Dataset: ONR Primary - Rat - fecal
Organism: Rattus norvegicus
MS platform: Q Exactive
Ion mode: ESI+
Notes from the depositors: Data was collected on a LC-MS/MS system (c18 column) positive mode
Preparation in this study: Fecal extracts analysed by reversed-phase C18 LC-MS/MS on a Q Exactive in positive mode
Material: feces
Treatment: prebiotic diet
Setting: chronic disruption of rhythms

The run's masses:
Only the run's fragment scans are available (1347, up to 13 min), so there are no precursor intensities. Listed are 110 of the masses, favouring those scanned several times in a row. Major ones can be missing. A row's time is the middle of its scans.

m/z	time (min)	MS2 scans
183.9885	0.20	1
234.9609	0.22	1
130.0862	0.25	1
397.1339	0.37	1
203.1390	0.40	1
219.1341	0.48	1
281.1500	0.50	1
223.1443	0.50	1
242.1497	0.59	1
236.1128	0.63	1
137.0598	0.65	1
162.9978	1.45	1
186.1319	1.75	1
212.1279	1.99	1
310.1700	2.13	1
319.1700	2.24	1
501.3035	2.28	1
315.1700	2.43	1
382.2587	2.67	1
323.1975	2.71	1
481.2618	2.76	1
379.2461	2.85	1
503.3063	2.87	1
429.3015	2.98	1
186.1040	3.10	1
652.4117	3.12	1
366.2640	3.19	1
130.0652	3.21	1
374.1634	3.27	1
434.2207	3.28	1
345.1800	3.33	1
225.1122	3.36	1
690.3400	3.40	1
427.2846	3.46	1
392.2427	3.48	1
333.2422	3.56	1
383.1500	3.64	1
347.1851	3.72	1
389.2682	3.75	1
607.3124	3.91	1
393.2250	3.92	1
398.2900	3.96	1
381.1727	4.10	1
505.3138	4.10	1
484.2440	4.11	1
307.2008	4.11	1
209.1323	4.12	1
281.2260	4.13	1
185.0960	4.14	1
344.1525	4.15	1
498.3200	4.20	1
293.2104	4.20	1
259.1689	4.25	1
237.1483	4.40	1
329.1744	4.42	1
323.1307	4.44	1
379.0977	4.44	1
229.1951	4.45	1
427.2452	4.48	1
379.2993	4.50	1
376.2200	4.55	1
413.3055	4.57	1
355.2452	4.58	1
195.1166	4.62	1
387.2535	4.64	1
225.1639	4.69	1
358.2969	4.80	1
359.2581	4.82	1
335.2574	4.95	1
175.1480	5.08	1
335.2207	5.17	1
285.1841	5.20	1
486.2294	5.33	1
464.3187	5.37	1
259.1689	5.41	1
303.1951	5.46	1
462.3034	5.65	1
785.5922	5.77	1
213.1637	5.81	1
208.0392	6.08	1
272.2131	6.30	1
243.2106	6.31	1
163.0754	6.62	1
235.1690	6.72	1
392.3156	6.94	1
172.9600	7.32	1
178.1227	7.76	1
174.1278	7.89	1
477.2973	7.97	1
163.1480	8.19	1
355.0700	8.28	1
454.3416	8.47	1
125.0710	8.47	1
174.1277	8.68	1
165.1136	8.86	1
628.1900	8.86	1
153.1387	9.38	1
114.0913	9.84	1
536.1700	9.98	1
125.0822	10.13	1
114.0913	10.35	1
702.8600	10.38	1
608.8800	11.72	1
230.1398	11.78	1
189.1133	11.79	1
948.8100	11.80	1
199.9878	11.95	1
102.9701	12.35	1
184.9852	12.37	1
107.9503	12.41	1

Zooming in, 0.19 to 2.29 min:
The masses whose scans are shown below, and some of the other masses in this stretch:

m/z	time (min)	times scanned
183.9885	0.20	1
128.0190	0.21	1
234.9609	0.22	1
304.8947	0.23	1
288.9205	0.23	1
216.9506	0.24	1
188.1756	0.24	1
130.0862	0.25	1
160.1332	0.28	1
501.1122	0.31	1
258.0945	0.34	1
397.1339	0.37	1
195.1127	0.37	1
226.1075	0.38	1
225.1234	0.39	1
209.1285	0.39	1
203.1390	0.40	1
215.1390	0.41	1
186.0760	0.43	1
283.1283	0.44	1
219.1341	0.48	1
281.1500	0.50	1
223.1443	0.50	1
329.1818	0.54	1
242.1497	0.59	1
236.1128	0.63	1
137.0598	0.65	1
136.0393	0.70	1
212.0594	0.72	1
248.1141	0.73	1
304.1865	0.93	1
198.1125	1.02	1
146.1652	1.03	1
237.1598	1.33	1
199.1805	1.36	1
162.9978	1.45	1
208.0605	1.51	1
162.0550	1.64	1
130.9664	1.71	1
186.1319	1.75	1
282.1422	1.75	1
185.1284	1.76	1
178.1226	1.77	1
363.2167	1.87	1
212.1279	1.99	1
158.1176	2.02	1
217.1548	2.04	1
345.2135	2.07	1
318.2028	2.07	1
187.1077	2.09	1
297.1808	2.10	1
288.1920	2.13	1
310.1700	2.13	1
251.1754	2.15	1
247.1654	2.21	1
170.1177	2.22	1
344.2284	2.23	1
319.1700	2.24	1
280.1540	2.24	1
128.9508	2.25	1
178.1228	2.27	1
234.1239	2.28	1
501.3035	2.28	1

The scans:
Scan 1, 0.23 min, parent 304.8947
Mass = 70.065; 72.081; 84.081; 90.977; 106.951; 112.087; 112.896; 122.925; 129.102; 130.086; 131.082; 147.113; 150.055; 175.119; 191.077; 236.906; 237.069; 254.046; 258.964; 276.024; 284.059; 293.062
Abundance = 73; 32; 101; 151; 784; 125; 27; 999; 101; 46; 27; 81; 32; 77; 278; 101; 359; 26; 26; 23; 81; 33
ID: Likely inorganic or metal-containing ion. This scan alone may not settle the call. Estimated probability 0.65.

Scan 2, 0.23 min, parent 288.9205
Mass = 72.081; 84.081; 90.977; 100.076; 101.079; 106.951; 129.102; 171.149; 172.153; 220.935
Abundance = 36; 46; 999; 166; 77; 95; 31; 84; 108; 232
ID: Likely inorganic or metal-containing ion. Estimated probability 0.80.

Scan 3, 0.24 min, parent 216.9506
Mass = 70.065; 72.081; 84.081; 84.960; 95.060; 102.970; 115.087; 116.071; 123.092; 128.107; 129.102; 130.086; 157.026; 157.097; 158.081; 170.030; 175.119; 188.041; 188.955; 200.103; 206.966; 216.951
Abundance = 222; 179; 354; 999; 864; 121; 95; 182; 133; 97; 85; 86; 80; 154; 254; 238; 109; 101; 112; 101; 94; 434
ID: Likely inorganic or metal-containing ion. This scan alone may not settle the call. Estimated probability 0.78.

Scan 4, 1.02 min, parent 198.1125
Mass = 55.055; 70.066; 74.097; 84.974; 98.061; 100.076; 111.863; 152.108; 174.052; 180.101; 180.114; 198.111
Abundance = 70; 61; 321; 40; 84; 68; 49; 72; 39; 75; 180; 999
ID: The ion is C10H16NO3+. Estimated probability 0.99.
Peak assignments:
55.055 C4H7+ (loss of C6H9NO3)
70.066 C4H8N+ (loss of C6H8O3)
74.097 C4H12N+ (loss of C6H4O3)
98.061 C5H8NO+ (loss of C5H8O2)
100.076 C5H10NO+ (loss of C5H6O2)
198.111 C10H16NO3+ (precursor)

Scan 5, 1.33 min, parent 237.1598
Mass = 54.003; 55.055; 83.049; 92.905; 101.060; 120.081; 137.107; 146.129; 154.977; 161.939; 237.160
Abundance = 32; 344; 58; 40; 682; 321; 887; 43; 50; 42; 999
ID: The ion is C13H21N2O2+. Estimated probability 0.98.
Peak assignments:
55.055 C4H7+ (loss of C9H14N2O2)
83.049 C5H7O+ (loss of C8H14N2O)
101.060 C5H9O2+ (loss of C8H12N2)
120.081 C8H10N+ (loss of C5H11NO2)
137.107 C8H13N2+ (loss of C5H8O2)
237.160 C13H21N2O2+ (precursor)

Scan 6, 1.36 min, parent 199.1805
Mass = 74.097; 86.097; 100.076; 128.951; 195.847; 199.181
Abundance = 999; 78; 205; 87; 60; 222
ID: C11H23N2O+; most likely C11H22N2O as [M+H]+. No structure assigned. Estimated probability 0.94.
Peak assignments:
74.097 C4H12N+ (loss of C7H11NO)
86.097 C5H12N+ (loss of C6H11NO)
100.076 C5H10NO+ (loss of C6H13N)
199.181 C11H23N2O+ (precursor)
Chance of each structure for C11H22N2O [M+H]+:
3-cyclohexyl-1,1-diethylurea, CCN(CC)C(=O)NC1CCCCC1, p=43%
other, p=57%

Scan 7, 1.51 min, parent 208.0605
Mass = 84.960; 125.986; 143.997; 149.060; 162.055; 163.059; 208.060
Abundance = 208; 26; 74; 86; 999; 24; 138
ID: C10H10NO4+; most likely C10H9NO4 as [M+H]+. No structure assigned. Estimated probability 0.91.
Peak assignments:
149.060 C9H9O2+ (loss of CHNO2)
162.055 C9H8NO2+ (loss of CH2O2)
208.060 C10H10NO4+ (precursor)

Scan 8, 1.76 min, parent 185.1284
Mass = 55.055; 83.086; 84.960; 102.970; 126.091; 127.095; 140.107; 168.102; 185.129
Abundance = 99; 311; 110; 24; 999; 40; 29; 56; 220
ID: The ion is C9H17N2O2+. Estimated probability 0.94.
Peak assignments:
55.055 C4H7+ (loss of C5H10N2O2)
83.086 C6H11+ (loss of C3H6N2O2)
126.091 C7H12NO+ (loss of C2H5NO)
168.102 C9H14NO2+ (loss of NH3)
185.129 C9H17N2O2+ (precursor)

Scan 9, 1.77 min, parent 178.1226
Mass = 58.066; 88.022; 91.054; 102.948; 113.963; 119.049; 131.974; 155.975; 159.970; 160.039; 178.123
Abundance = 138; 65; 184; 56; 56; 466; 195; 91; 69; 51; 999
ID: The ion is C11H16NO+. Estimated probability 1.00.
Peak assignments:
58.066 C3H8N+ (loss of C8H8O)
91.054 C7H7+ (loss of C4H9NO)
119.049 C8H7O+ (loss of C3H9N)
178.123 C11H16NO+ (precursor)
Chance of each structure for C11H16NO [M]+:
trimethyl(phenacyl)azanium, C[N+](C)(C)CC(=O)c1ccccc1, p=23%
(3-formylphenyl)methyl-trimethylazanium, C[N+](C)(C)Cc1cccc(C=O)c1, p=18%
(2-formylphenyl)methyl-trimethylazanium, C[N+](C)(C)Cc1ccccc1C=O, p=17%
(4-formylphenyl)methyl-trimethylazanium, C[N+](C)(C)Cc1ccc(C=O)cc1, p=4%
other, p=38%

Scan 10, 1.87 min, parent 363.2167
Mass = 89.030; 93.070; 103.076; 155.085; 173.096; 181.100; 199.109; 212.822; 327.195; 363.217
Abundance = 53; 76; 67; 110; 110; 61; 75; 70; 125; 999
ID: Best ion formula, uncertain: C21H31O5+. Estimated probability 0.76.
Peak assignments:
93.070 C7H9+
103.076 C5H11O2+
155.085 C12H11+
173.096 C12H13O+ (loss of C9H18O4)
327.195 C21H27O3+ (loss of 2 H2O)
363.217 C21H31O5+ (precursor)
Chance of each structure for C21H30O5 [M+H]+:
1alpha-Hydroxycorticosterone, CC12CC(O)C3C(CCC4=CC(=O)CC(O)C43C)C1CCC2C(=O)CO, p=20%
CC12CCC3C(CCC4=CC(=O)CCC43CO)C1(O)CCC2C(=O)CO, p=10%
6-Hydroxycorticosterone, CC12CCC(=O)C=C1C(O)CC1C2C(O)CC2(C)C(C(=O)CO)CCC12, p=6%
other, p=64%

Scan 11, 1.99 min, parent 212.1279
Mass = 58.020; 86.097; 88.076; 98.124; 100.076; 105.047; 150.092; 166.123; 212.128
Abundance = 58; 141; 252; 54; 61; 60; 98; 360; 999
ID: C11H18NO3+; most likely C11H17NO3 as [M+H]+. No structure assigned. Estimated probability 0.86.
Peak assignments:
86.097 C5H12N+ (loss of C6H6O3)
88.076 C4H10NO+ (loss of C7H8O2)
100.076 C5H10NO+ (loss of C6H8O2)
150.092 C9H12NO+ (loss of C2H6O2)
166.123 C10H16NO+ (loss of CH2O2)
212.128 C11H18NO3+ (precursor)

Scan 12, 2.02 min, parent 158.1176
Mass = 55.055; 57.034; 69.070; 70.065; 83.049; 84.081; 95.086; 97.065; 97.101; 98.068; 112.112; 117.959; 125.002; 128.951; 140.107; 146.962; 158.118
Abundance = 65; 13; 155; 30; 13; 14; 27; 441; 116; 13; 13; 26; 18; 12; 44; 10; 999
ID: The ion is C8H16NO2+. Estimated probability 1.00.
Peak assignments:
55.055 C4H7+ (loss of C4H9NO2)
69.070 C5H9+ (loss of C3H7NO2)
70.065 C4H8N+ (loss of C4H8O2)
95.086 C7H11+ (loss of CH5NO2)
97.065 C6H9O+ (loss of C2H7NO)
97.101 C7H13+ (loss of CH3NO2)
140.107 C8H14NO+ (loss of H2O)
158.118 C8H16NO2+ (precursor)

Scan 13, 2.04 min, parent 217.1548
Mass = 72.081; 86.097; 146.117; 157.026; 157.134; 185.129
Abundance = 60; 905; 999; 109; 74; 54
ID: C10H21N2O3+; most likely C10H20N2O3 as [M+H]+. No structure assigned. Estimated probability 0.99. Class: Carboxylic acids and derivatives.
Peak assignments:
72.081 C4H10N+ (loss of C6H11NO3)
86.097 C5H12N+ (loss of C5H9NO3)
146.117 C7H16NO2+ (loss of C3H5NO)
157.134 C8H17N2O+ (loss of C2H4O2)
185.129 C9H17N2O2+ (loss of CH4O)

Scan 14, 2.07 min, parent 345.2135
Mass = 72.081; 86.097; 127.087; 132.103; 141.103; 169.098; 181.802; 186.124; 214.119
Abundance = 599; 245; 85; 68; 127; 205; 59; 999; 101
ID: C15H29N4O5+; most likely C15H28N4O5 as [M+H]+. No structure assigned. Estimated probability 0.96.
Peak assignments:
72.081 C4H10N+
86.097 C5H12N+
127.087 C6H11N2O+
132.103 C6H14NO2+
141.103 C7H13N2O+
169.098 C8H13N2O2+ (loss of C7H16N2O3)
186.124 C8H16N3O2+ (loss of C7H13NO3)
214.119 C9H16N3O3+ (loss of C6H13NO2)
Chance of each structure for C15H28N4O5 [M+H]+:
Asn-Val-Ile, CCC(C)C(NC(=O)C(NC(=O)C(N)CC(N)=O)C(C)C)C(=O)O, p=11%
Asn-Val-Leu, CC(C)CC(NC(=O)C(NC(=O)C(N)CC(N)=O)C(C)C)C(=O)O, p=5%
other, p=84%

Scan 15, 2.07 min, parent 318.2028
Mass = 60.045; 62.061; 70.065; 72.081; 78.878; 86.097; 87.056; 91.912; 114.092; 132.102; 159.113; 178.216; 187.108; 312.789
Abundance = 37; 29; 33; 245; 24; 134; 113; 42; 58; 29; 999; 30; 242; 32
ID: C14H28N3O5+; most likely C14H27N3O5 as [M+H]+. No structure assigned. Estimated probability 1.00. Class: Carboxylic acids and derivatives.
Peak assignments:
72.081 C4H10N+
86.097 C5H12N+
87.056 C3H7N2O+
114.092 C6H12NO+
159.113 C7H15N2O2+ (loss of C7H13NO3)
187.108 C8H15N2O3+ (loss of C6H13NO2)
Chance of each structure for C14H27N3O5 [M+H]+:
Ser-Val-Leu, CC(C)CC(NC(=O)C(NC(=O)C(N)CO)C(C)C)C(=O)O, p=15%
Ser-Val-Ile, CCC(C)C(NC(=O)C(NC(=O)C(N)CO)C(C)C)C(=O)O, p=12%
other, p=73%

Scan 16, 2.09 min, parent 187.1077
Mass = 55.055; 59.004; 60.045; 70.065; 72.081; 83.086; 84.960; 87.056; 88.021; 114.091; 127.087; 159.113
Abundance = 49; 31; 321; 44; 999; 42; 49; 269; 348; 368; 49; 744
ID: The ion is C8H15N2O3+. Estimated probability 0.99. Class: Carboxylic acids and derivatives.
Peak assignments:
55.055 C4H7+ (loss of C4H8N2O3)
60.045 C2H6NO+ (loss of C6H9NO2)
70.065 C4H8N+ (loss of C4H7NO3)
72.081 C4H10N+ (loss of C4H5NO3)
83.086 C6H11+ (loss of C2H4N2O3)
87.056 C3H7N2O+ (loss of C5H8O2)
114.091 C6H12NO+ (loss of C2H3NO2)
127.087 C6H11N2O+ (loss of C2H4O2)
159.113 C7H15N2O2+ (loss of CO)
Chance of each structure for C8H14N2O3 [M+H]+:
3-(hydroxymethyl)-6-propan-2-ylpiperazine-2,5-dione, CC(C)C1NC(=O)C(CO)NC1=O, p=38%
other, p=62%

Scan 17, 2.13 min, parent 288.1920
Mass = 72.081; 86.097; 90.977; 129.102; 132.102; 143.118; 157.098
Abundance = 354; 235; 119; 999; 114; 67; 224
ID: C13H26N3O4+; most likely C13H25N3O4 as [M+H]+. No structure assigned. Estimated probability 0.99.
Peak assignments:
72.081 C4H10N+
86.097 C5H12N+
129.102 C6H13N2O+ (loss of C7H13NO3)
132.102 C6H14NO2+ (loss of C7H12N2O2)
143.118 C7H15N2O+ (loss of C6H11NO3)
157.098 C7H13N2O2+ (loss of C6H13NO2)
Chance of each structure for C13H25N3O4 [M+H]+:
Gly-Val-Leu, CC(C)CC(NC(=O)C(NC(=O)CN)C(C)C)C(=O)O, p=32%
Gly-Val-Ile, CCC(C)C(NC(=O)C(NC(=O)CN)C(C)C)C(=O)O, p=7%
other, p=61%

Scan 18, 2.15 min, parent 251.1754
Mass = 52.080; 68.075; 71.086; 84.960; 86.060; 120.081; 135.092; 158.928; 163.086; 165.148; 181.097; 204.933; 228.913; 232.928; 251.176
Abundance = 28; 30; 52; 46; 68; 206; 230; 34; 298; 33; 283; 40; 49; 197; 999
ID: C14H23N2O2+; most likely C14H22N2O2 as [M+H]+. No structure assigned. Estimated probability 0.91.
Peak assignments:
71.086 C5H11+ (loss of C9H12N2O2)
86.060 C4H8NO+ (loss of C10H15NO)
120.081 C8H10N+ (loss of C6H13NO2)
135.092 C8H11N2+ (loss of C6H12O2)
163.086 C9H11N2O+ (loss of C5H12O)
181.097 C9H13N2O2+ (loss of C5H10)
251.176 C14H23N2O2+ (precursor)

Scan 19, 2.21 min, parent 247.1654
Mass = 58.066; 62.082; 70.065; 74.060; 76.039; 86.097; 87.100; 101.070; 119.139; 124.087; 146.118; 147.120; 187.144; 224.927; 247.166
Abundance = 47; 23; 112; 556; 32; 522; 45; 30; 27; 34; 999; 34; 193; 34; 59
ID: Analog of Thr-Ile (CCC(C)C(NC(=O)C(N)C(C)O)C(=O)O); mass difference +14.0157, +CH2. Formula C11H22N2O4, [M+H]+. Most simply one more CH2 (methylated form or homolog), position undetermined. The link is tentative.
Peak assignments:
58.066 C3H8N+ (loss of C8H15NO4)
70.065 C4H8N+ (loss of C7H15NO4)
74.060 C3H8NO+ (loss of C8H15NO3)
86.097 C5H12N+ (loss of C6H11NO4)
101.070 C4H9N2O+ (loss of C7H14O3)
146.118 C7H16NO2+ (loss of C4H7NO2)
187.144 C9H19N2O2+ (loss of C2H4O2)
247.166 C11H23N2O4+ (precursor)

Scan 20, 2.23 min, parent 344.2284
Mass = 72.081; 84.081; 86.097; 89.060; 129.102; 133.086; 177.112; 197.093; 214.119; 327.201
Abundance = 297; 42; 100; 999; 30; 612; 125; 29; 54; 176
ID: The ion is C14H34NO8+. Estimated probability 1.00.
Peak assignments:
89.060 C4H9O2+
133.086 C6H13O3+
177.112 C8H17O4+
327.201 C14H31O8+ (loss of NH3)

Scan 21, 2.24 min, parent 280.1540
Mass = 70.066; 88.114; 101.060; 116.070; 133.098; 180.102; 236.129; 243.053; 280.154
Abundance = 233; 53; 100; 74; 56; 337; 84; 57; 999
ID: The ion is C15H22NO4+. Estimated probability 0.92.
Peak assignments:
70.066 C4H8N+
101.060 C5H9O2+ (loss of C10H13NO2)
116.070 C5H10NO2+ (loss of C10H12O2)
180.102 C10H14NO2+ (loss of C5H8O2)
236.129 C13H18NO3+ (loss of C2H4O)
280.154 C15H22NO4+ (precursor)

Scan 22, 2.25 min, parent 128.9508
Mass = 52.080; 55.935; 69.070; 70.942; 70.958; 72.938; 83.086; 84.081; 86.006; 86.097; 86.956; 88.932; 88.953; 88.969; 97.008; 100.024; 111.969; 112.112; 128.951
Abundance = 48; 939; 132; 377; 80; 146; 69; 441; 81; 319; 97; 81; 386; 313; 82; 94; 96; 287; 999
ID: Likely inorganic or metal-containing ion. Estimated probability 0.80.

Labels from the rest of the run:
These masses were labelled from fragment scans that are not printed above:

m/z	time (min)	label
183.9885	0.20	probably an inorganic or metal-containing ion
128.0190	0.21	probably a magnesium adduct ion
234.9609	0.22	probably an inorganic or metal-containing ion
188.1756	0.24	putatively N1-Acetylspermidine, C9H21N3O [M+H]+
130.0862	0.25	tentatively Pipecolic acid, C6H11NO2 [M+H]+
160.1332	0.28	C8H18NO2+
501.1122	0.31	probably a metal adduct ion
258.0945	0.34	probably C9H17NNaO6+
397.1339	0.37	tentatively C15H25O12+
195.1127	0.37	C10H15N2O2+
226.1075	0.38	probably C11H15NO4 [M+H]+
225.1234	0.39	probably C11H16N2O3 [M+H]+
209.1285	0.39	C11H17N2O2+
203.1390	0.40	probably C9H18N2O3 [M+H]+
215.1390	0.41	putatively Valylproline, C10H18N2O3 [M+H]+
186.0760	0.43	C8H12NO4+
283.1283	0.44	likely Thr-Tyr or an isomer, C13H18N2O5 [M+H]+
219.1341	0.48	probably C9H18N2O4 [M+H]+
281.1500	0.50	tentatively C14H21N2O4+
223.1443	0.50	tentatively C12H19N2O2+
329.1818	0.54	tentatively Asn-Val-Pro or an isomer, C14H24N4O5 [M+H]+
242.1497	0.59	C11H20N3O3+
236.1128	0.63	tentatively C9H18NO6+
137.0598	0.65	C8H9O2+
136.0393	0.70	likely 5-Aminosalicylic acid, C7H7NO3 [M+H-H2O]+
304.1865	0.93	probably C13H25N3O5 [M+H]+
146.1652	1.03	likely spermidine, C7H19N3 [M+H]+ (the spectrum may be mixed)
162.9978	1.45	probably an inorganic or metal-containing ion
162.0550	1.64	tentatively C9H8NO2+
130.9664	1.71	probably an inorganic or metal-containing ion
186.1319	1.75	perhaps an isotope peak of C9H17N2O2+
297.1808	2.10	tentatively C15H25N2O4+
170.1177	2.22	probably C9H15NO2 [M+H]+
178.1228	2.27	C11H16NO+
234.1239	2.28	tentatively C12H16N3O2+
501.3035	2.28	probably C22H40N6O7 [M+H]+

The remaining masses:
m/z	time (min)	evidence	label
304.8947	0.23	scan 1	probably an inorganic or metal-containing ion
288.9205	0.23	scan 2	probably an inorganic or metal-containing ion
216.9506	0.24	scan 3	probably an inorganic or metal-containing ion
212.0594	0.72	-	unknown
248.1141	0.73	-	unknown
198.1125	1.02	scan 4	C10H16NO3+
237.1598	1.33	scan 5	C13H21N2O2+
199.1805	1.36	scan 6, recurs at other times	probably C11H22N2O [M+H]+ (perhaps background, or a peak's tail)
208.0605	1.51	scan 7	probably C10H9NO4 [M+H]+
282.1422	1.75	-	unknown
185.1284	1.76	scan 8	C9H17N2O2+
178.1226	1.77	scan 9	C11H16NO+
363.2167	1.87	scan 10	tentatively C21H31O5+
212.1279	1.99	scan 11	probably C11H17NO3 [M+H]+
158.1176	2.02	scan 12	C8H16NO2+
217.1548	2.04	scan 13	probably C10H20N2O3 [M+H]+
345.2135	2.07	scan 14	probably C15H28N4O5 [M+H]+
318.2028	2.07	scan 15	probably C14H27N3O5 [M+H]+
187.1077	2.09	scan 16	C8H15N2O3+
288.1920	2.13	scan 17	probably C13H25N3O4 [M+H]+
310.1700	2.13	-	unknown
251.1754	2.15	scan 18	probably C14H22N2O2 [M+H]+
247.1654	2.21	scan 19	probably C11H22N2O4 [M+H]+
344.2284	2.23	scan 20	C14H34NO8+
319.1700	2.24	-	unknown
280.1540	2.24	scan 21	C15H22NO4+
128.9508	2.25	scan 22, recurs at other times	probably an inorganic or metal-containing ion (perhaps background, or a peak's tail)